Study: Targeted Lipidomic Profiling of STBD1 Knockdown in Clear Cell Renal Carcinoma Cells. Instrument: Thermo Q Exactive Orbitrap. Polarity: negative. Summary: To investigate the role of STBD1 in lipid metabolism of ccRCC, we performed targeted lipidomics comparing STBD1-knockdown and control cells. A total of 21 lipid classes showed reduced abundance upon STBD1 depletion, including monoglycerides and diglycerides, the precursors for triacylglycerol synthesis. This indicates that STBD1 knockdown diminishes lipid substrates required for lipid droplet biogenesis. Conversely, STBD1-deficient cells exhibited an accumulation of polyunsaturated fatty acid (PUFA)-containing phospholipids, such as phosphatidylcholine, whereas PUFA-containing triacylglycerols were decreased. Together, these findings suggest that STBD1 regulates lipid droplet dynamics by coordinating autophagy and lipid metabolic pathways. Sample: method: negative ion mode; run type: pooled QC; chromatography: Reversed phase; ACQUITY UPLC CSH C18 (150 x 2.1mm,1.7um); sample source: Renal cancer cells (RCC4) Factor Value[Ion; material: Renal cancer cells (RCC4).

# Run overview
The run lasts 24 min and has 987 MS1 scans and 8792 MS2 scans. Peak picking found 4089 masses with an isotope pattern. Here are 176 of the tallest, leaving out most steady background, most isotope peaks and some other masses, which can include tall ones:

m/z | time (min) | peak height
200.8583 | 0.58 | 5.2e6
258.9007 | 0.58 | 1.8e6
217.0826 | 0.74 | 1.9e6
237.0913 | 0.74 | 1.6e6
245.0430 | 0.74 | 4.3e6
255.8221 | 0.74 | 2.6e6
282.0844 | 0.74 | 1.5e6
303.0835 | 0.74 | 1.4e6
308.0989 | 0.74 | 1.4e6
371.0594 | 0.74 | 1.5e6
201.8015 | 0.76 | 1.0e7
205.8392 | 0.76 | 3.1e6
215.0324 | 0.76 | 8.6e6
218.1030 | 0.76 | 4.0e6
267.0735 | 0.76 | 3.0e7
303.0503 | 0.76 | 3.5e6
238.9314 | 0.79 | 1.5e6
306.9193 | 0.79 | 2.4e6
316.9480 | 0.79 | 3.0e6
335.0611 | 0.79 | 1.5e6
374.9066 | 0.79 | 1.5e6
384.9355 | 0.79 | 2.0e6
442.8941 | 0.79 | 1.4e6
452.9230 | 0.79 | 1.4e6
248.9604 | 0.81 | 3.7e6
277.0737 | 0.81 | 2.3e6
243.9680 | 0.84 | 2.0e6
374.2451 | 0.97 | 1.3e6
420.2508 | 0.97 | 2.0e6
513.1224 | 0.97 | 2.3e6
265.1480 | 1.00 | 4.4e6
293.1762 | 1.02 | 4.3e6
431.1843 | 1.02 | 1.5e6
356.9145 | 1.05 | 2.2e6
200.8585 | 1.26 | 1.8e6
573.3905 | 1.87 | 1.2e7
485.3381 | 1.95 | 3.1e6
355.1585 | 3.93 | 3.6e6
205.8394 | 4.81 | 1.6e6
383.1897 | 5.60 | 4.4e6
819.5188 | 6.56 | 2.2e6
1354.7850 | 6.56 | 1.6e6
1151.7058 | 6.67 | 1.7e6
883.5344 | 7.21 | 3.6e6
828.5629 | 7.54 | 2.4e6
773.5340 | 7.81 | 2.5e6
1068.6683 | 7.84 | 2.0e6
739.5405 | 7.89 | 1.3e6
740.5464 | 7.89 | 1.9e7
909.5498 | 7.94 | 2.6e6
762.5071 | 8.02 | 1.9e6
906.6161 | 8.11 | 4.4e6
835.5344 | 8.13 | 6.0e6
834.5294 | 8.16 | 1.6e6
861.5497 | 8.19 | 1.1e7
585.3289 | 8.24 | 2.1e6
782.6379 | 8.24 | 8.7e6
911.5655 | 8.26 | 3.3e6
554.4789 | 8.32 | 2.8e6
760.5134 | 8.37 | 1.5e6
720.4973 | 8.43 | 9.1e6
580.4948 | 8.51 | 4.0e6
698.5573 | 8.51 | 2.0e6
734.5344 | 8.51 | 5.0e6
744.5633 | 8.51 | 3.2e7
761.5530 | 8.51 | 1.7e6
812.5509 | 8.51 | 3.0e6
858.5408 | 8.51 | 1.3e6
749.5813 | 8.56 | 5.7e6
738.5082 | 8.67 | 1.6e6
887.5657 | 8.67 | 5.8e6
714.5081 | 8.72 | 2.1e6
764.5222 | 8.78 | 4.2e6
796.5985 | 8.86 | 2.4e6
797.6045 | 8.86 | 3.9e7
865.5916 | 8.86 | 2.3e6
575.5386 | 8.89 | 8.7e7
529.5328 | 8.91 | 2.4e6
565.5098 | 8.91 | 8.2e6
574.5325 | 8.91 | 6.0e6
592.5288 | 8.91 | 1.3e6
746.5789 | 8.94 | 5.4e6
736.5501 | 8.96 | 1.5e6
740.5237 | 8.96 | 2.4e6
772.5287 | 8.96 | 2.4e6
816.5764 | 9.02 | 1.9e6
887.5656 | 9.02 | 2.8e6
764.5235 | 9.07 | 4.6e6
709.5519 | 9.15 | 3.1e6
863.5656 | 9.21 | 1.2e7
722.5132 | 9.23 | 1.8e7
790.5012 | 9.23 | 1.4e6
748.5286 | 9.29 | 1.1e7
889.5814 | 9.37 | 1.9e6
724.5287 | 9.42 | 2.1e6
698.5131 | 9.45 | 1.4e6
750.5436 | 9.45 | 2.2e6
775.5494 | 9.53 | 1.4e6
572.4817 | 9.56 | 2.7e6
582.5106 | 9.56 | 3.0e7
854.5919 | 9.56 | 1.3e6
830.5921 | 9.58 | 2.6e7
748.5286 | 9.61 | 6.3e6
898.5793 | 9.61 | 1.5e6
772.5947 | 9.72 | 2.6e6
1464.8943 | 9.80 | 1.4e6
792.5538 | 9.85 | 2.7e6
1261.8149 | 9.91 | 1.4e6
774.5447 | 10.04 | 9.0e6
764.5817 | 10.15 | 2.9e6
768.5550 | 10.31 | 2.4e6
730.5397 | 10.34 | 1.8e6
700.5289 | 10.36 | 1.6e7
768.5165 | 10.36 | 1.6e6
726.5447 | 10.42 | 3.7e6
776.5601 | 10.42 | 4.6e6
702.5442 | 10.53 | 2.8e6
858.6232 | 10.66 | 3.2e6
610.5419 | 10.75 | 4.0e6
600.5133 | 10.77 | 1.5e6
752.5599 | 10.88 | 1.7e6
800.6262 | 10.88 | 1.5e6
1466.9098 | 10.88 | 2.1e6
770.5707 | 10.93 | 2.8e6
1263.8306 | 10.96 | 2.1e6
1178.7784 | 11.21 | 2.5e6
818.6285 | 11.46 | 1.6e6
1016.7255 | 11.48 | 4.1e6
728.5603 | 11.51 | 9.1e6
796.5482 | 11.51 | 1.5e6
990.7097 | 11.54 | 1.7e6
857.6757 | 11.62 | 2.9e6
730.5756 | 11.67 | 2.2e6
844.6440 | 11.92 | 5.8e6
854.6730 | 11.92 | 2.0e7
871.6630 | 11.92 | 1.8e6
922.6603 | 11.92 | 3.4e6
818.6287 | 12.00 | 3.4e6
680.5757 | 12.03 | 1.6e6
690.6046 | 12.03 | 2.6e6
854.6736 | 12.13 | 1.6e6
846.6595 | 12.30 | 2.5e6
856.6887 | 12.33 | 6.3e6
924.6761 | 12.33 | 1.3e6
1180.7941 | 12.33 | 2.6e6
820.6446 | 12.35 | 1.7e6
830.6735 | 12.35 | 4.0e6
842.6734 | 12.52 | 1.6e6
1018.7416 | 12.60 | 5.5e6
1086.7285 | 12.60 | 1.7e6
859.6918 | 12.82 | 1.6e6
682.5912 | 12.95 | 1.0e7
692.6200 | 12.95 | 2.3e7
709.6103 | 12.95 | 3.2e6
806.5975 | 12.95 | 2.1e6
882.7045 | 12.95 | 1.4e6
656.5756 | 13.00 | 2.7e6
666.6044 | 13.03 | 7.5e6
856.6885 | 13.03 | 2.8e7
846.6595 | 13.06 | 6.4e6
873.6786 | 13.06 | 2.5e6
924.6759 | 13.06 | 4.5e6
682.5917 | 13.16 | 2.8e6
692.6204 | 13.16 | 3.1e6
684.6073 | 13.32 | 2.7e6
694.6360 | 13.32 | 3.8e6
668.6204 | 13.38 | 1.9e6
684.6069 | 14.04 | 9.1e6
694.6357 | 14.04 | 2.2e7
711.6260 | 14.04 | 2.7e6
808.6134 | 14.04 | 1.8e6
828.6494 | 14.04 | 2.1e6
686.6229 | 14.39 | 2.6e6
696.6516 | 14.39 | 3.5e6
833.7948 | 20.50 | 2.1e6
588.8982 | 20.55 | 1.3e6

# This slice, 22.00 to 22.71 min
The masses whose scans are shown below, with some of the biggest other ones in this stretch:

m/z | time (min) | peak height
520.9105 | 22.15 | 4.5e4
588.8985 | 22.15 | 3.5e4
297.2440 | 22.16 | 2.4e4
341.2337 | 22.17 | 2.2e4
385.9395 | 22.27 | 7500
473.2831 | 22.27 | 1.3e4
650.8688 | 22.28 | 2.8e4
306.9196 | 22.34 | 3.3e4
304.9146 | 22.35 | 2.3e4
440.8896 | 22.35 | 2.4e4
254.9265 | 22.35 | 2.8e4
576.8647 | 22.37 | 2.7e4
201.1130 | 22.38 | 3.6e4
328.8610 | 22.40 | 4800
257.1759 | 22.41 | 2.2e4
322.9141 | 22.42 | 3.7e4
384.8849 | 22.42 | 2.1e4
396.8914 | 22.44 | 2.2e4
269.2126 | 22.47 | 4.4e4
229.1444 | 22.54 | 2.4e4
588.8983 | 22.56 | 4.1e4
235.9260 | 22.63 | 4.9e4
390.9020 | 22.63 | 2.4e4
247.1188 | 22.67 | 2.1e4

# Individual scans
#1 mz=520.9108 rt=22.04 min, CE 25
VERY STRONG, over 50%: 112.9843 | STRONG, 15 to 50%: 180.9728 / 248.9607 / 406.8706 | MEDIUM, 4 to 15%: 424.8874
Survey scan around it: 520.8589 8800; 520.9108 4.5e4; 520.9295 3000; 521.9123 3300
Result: Reads as inorganic or metal-containing ion.

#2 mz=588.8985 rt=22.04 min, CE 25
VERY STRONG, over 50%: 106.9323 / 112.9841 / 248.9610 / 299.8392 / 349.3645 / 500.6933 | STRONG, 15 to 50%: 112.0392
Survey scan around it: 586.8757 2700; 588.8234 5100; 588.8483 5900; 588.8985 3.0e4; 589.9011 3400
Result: Reads as inorganic or metal-containing ion.

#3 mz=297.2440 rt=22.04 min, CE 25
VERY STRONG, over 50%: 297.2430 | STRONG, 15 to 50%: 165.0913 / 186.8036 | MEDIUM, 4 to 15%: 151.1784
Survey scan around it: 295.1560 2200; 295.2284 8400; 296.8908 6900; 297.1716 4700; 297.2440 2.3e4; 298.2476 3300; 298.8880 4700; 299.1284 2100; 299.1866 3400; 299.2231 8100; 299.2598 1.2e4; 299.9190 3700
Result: Tentative composition C18H33O3-.

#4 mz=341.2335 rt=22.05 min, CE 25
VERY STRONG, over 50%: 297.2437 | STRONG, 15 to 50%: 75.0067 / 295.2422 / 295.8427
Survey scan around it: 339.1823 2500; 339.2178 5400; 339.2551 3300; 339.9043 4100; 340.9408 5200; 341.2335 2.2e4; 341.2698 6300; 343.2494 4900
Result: Ion formula C19H33O5-; adduct and structure open.
Fragment ions:
297.2437 C18H33O3- (CO2 lost)

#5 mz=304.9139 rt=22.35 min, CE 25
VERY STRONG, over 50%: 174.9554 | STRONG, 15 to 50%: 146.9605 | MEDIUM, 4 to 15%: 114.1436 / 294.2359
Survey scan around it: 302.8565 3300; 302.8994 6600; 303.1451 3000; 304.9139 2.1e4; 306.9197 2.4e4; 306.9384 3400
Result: Reads as inorganic or metal-containing ion.

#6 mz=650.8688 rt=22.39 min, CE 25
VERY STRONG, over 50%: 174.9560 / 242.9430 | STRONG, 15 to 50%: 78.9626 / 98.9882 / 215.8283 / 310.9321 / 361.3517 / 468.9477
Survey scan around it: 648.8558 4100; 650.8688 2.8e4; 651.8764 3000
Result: Reads as inorganic or metal-containing ion. A better scan would help confirm this.

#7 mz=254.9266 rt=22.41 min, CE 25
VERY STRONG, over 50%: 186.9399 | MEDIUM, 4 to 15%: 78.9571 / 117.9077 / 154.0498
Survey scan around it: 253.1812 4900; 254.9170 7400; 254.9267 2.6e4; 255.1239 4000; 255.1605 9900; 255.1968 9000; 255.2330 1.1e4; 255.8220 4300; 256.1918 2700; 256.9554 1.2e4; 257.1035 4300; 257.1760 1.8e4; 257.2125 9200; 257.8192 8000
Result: Reads as inorganic or metal-containing ion. The spectrum may be mixed.

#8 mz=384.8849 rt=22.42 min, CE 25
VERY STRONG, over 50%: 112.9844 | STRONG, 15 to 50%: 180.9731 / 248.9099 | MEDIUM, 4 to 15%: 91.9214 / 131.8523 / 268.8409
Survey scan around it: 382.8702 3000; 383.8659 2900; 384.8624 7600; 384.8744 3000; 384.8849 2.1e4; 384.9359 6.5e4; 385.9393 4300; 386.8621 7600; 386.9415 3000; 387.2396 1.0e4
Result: Reads as inorganic or metal-containing ion. The spectrum may be mixed.

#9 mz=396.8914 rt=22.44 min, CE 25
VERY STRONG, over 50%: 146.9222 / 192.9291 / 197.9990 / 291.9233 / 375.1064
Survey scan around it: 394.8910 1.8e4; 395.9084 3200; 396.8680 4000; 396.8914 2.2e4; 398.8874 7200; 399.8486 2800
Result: Reads as inorganic or metal-containing ion.

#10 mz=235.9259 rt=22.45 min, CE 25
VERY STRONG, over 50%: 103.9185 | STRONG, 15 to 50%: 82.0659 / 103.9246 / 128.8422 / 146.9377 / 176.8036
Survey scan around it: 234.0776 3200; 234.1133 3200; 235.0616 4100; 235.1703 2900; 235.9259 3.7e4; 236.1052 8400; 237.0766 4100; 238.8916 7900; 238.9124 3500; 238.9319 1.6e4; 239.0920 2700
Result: Reads as inorganic or metal-containing ion.

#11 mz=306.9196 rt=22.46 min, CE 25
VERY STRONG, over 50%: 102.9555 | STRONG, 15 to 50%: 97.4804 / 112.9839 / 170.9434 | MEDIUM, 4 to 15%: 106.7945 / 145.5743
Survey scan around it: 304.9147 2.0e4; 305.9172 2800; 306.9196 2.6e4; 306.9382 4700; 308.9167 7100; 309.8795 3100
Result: Reads as inorganic or metal-containing ion.

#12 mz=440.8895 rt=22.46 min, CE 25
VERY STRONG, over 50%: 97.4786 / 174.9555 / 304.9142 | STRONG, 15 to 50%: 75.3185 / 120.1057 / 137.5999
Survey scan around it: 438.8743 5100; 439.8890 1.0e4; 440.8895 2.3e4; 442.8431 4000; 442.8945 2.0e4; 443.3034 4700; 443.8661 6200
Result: Reads as inorganic or metal-containing ion. A better scan would help confirm this.

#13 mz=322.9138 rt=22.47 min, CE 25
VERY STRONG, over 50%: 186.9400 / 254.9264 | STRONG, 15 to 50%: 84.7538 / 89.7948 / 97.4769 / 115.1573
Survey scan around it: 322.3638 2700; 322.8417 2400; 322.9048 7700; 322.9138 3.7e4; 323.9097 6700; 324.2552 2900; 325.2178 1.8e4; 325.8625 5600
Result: Likely salt cluster ion: C2H6O7F3Na2K2-. A better scan would help confirm this.

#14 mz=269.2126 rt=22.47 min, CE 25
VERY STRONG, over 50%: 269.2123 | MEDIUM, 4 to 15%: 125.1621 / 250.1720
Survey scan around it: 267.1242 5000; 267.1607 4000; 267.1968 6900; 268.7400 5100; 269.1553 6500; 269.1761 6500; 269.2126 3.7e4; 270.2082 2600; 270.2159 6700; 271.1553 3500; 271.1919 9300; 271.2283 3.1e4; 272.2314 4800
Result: Tentative composition C16H29O3-. A better scan would help confirm this.

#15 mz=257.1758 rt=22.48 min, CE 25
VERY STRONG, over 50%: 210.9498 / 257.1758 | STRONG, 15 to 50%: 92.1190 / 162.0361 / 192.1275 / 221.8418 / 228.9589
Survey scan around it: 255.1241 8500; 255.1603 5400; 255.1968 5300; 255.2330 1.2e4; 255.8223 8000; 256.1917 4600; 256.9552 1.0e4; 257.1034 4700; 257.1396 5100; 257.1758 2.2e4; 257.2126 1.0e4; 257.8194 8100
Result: Ion formula C14H25O4-; adduct and structure open. A better scan would help confirm this. Much of the strong signal is not assigned to this ion. The spectrum may be mixed.

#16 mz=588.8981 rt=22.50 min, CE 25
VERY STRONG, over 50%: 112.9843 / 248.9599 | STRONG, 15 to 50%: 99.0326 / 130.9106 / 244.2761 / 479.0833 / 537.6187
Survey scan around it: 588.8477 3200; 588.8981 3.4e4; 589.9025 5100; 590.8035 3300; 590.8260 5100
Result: Reads as inorganic or metal-containing ion.

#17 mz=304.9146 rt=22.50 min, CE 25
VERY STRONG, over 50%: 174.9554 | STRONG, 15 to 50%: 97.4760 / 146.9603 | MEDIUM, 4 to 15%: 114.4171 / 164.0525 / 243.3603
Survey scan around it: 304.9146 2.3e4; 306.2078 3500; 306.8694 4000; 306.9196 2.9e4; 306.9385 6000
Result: Reads as inorganic or metal-containing ion. A better scan would help confirm this.

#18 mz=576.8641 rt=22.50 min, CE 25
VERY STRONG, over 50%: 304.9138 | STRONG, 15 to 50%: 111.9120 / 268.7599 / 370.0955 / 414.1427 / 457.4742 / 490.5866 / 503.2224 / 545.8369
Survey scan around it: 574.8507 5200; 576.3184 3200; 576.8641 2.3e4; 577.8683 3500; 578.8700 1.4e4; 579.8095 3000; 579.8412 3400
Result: Reads as inorganic or metal-containing ion.

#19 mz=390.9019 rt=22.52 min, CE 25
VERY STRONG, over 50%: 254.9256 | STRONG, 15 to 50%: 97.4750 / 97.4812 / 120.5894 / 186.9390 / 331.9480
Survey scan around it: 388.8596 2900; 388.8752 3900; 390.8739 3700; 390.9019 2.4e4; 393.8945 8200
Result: Likely salt cluster ion: C2H7N2O13Na2K2-. A better scan would help confirm this.

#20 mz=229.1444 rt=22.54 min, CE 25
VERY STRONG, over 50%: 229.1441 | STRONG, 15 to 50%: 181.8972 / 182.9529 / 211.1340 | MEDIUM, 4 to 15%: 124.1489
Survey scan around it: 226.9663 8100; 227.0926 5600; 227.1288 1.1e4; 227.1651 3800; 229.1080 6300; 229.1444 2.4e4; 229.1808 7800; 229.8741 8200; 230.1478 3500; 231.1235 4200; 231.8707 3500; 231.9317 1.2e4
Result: Likely formula C12H22O4 ([M-H]-, ion C12H21O4-).

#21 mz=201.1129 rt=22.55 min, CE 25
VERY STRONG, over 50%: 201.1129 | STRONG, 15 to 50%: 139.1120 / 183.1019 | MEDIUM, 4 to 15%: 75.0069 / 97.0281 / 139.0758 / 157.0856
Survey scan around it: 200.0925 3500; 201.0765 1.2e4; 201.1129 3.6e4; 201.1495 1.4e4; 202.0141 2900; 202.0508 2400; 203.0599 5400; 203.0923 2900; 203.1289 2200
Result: Tentative composition C10H17O4-.
Fragment ions:
201.1129 precursor
183.1019 C10H15O3- (H2O lost)
139.1120 C9H15O- (CH2O3 lost)
139.0758 C8H11O2- (C2H6O2 lost)

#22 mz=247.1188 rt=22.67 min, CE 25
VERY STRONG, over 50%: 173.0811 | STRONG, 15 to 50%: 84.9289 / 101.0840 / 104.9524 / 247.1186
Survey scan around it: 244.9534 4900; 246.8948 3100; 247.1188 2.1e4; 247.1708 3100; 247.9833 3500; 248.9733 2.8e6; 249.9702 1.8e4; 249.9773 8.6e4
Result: Ion formula C11H19O6-; adduct and structure open.
Fragment ions:
247.1186 precursor
173.0811 C8H13O4- (C3H6O2 lost)

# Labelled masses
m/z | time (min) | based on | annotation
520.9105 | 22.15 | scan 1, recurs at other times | probably an inorganic or metal-containing ion (perhaps background, or a peak's tail)
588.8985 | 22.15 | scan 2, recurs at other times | probably an inorganic or metal-containing ion (perhaps background, or a peak's tail)
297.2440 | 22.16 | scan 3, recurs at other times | tentatively C18H33O3- (perhaps background, or a peak's tail)
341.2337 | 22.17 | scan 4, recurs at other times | C19H33O5- (perhaps background, or a peak's tail)
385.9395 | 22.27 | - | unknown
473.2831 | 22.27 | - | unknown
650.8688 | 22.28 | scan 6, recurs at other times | probably an inorganic or metal-containing ion (perhaps background, or a peak's tail)
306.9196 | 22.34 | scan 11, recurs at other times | probably an inorganic or metal-containing ion (perhaps background, or a peak's tail)
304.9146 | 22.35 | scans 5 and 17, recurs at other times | probably an inorganic or metal-containing ion (perhaps background, or a peak's tail)
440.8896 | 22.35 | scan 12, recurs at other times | probably an inorganic or metal-containing ion (perhaps background, or a peak's tail)
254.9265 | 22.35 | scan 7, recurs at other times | probably an inorganic or metal-containing ion (perhaps background, or a peak's tail)
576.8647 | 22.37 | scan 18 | probably an inorganic or metal-containing ion
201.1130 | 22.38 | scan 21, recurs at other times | tentatively C10H17O4- (perhaps background, or a peak's tail)
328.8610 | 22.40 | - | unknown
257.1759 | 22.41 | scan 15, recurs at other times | probably C14H25O4- (the spectrum may be mixed) (perhaps background, or a peak's tail)
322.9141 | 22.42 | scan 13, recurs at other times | probably a salt cluster ion (perhaps background, or a peak's tail)
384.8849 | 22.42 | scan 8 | probably an inorganic or metal-containing ion
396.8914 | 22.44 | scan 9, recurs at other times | probably an inorganic or metal-containing ion (perhaps background, or a peak's tail)
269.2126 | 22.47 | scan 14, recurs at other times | tentatively C16H29O3- (perhaps background, or a peak's tail)
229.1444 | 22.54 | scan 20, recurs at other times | probably C12H22O4 [M-H]- (perhaps background, or a peak's tail)
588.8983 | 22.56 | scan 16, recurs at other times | probably an inorganic or metal-containing ion (perhaps background, or a peak's tail)
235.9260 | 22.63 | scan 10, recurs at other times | probably an inorganic or metal-containing ion (perhaps background, or a peak's tail)
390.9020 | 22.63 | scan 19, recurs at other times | probably a salt cluster ion (perhaps background, or a peak's tail)
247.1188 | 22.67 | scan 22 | C11H19O6-